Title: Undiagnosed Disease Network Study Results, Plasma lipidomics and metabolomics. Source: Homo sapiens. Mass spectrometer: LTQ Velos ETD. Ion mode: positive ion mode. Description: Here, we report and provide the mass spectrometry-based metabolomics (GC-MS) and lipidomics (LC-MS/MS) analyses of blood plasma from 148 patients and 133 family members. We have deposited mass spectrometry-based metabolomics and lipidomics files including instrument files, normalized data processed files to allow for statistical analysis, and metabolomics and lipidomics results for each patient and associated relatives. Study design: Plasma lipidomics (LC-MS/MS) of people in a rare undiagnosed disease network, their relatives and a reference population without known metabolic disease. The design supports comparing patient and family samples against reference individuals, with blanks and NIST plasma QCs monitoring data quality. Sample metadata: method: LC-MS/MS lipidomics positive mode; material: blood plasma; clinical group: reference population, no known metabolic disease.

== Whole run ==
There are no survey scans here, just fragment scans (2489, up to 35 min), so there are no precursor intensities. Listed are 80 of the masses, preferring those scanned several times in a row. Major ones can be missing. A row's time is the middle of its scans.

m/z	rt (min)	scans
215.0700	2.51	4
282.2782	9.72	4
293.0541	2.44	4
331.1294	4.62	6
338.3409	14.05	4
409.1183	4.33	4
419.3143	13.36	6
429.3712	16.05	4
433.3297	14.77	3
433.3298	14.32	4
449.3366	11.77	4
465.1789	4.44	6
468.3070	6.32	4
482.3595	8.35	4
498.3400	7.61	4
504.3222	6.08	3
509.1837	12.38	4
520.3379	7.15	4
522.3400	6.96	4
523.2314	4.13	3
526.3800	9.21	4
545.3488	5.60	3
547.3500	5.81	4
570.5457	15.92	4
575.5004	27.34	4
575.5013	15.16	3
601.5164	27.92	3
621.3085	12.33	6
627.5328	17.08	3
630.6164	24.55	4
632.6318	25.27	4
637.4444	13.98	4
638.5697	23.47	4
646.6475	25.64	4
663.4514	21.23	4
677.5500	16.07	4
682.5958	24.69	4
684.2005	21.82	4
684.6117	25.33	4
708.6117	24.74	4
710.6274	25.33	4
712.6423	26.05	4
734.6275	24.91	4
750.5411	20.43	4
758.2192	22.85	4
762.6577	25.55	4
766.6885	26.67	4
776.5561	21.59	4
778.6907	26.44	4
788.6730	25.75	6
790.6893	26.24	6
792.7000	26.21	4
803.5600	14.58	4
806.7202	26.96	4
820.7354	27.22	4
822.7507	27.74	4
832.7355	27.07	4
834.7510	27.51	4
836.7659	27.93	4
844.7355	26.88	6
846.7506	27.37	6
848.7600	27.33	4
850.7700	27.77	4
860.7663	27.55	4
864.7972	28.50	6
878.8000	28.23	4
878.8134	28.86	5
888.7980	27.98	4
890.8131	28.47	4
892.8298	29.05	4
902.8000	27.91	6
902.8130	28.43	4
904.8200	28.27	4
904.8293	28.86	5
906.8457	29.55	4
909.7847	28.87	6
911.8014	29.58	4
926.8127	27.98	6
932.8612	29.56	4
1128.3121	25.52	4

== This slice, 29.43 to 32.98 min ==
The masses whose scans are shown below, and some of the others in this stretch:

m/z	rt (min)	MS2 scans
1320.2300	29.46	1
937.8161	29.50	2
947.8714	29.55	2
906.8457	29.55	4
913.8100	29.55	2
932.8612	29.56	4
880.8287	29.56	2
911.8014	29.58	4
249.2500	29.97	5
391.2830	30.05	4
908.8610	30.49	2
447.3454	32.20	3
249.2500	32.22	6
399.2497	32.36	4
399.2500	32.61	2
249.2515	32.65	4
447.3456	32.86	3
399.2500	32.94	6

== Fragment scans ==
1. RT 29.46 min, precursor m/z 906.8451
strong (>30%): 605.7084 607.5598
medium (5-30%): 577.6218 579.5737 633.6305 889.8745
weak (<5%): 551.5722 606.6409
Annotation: Composition C57H112NO6+; not identified further.

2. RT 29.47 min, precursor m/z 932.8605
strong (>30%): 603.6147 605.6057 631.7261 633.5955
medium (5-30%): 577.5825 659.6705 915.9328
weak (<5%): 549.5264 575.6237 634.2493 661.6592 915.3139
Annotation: Ion formula probably C59H114NO6+.

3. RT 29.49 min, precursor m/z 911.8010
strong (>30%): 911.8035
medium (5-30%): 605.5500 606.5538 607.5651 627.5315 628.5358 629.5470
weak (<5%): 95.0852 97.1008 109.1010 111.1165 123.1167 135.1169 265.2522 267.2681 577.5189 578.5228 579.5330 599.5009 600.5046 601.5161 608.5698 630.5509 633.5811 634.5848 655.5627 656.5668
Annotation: Ion C57H108NaO6+, likely [M+Na]+ of C57H108O6; structure open. Estimated probability 0.87. Class: Glycerolipids.
Annotated peaks:
95.0852 C7H11+
97.1008 C7H13+
109.1010 C8H13+
123.1167 C9H15+
265.2522 C18H33O+
267.2681 C18H35O+
577.5189 C37H69O4+
599.5009 C37H68NaO4+
605.5500 C39H73O4+
607.5651 C39H75O4+
627.5315 C39H72NaO4+
633.5811 C41H77O4+
655.5627 C41H76NaO4+
911.8035 precursor

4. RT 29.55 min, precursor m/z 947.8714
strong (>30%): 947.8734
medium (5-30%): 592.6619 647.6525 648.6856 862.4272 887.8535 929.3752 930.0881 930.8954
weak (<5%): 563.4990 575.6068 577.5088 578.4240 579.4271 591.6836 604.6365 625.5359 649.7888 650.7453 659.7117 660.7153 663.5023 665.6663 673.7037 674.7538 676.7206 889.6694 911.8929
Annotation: Ion formula probably C59H115N2O6+. This scan alone may not settle the call.

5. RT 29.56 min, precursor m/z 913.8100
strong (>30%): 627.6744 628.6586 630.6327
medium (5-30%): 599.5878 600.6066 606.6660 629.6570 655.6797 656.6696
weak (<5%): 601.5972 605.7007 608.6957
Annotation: Ion formula probably C59H107O6+. The selected precursor is its M+2 isotope peak.

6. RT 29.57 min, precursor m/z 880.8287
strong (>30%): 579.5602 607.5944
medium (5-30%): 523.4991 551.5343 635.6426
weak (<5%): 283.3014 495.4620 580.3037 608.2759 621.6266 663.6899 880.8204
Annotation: Composition C55H110NO6+; not identified further. This scan alone may not settle the call.

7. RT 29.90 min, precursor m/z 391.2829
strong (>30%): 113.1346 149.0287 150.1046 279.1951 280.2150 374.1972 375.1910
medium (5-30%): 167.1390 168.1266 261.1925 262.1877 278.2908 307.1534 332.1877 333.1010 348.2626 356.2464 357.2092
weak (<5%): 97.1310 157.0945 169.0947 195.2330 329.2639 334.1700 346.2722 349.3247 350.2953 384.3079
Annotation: Ion formula probably C24H39O4+. Some main peaks are unassigned, so the spectrum may be mixed.

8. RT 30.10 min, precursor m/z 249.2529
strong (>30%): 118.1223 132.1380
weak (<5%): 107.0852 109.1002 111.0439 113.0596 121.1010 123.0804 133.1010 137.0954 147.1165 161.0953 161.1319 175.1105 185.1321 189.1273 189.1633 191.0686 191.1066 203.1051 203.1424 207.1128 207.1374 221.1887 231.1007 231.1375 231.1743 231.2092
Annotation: Low-mass fragments fit 132.1380 C7H18NO+, 118.1223 C6H16NO+.

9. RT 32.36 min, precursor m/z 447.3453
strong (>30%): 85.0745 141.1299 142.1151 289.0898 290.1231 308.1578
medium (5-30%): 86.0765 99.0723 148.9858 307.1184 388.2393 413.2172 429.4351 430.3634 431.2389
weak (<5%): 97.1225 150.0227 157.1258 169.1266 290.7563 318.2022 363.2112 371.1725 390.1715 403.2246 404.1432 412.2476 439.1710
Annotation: Ion formula probably C28H47O4+. Some main peaks are unassigned, so the spectrum may be mixed.

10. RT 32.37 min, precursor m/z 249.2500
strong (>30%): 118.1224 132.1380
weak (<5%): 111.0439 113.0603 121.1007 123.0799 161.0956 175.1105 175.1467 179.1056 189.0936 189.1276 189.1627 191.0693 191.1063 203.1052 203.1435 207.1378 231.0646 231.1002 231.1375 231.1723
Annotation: Unassigned.

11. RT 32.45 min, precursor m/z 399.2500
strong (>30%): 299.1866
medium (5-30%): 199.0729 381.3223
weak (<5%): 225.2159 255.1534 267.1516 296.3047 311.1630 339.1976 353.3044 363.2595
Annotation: Composition C18H40O7P+; not identified further. This scan alone may not settle the call.

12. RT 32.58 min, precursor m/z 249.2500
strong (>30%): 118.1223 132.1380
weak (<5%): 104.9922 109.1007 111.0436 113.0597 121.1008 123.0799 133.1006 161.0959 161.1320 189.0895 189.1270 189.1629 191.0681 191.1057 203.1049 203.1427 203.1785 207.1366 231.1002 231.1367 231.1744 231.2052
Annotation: No confident match or formula.

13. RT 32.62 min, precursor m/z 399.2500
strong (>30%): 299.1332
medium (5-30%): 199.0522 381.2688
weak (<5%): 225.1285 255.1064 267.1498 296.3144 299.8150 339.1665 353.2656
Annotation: Composition C18H40O7P+; not identified further. This scan alone may not settle the call. Some main peaks are unassigned, so the spectrum may be mixed.

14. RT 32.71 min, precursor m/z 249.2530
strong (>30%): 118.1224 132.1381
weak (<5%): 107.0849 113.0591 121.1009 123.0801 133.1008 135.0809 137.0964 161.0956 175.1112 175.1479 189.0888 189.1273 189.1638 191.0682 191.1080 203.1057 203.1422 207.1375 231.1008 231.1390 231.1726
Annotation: Low-mass fragments fit 132.1381 C7H18NO+, 118.1224 C6H16NO+.

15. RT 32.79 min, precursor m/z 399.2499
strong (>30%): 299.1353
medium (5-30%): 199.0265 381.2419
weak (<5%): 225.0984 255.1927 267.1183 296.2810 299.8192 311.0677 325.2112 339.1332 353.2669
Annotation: Composition C18H40O7P+; not identified further. This scan alone may not settle the call. Some main peaks are unassigned, so the spectrum may be mixed.

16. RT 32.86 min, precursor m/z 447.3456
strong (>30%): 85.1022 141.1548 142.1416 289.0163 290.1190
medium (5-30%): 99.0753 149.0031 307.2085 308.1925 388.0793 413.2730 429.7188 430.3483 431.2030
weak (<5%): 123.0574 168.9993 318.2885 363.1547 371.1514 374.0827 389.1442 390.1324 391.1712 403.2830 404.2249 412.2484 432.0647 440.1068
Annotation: Ion formula probably C28H47O4+. Some main peaks are unassigned, so the spectrum may be mixed.

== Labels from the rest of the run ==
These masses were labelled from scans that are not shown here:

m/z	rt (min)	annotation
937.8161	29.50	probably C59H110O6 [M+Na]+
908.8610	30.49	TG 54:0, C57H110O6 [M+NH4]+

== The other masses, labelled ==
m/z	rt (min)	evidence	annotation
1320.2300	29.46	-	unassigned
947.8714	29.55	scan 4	tentatively C59H115N2O6+
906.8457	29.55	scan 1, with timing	probably [M+NH4]+ of the molecule that gives 911.8014 (C57H108O6)
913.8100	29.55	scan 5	perhaps an isotope peak of C59H107O6+
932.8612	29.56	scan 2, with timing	probably [M+NH4]+ of the molecule that gives 937.8161 (C59H110O6)
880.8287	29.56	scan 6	probably C55H110NO6+
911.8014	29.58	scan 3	probably C57H108O6 [M+Na]+
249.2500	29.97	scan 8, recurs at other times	unassigned (perhaps background, or a peak's tail)
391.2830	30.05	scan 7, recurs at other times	tentatively C24H39O4+ (the spectrum may be mixed) (perhaps background, or a peak's tail)
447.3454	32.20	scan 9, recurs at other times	tentatively C28H47O4+ (the spectrum may be mixed) (perhaps background, or a peak's tail)
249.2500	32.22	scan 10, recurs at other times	unassigned (perhaps background, or a peak's tail)
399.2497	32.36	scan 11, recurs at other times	probably C18H40O7P+ (perhaps background, or a peak's tail)
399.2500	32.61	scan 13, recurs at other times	probably C18H40O7P+ (the spectrum may be mixed) (perhaps background, or a peak's tail)
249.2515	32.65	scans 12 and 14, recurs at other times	unassigned (perhaps background, or a peak's tail)
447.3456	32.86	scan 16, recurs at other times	tentatively C28H47O4+ (the spectrum may be mixed) (perhaps background, or a peak's tail)
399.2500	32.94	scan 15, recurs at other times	probably C18H40O7P+ (the spectrum may be mixed) (perhaps background, or a peak's tail)

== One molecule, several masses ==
- At 29.50 min, 2 masses probably come from one molecule, C59H110O6: 937.8161 [M+Na]+ and 932.8612 [M+NH4]+.
- At 29.58 min, 2 masses probably come from one molecule, C57H108O6: 911.8014 [M+Na]+ and 906.8457 [M+NH4]+.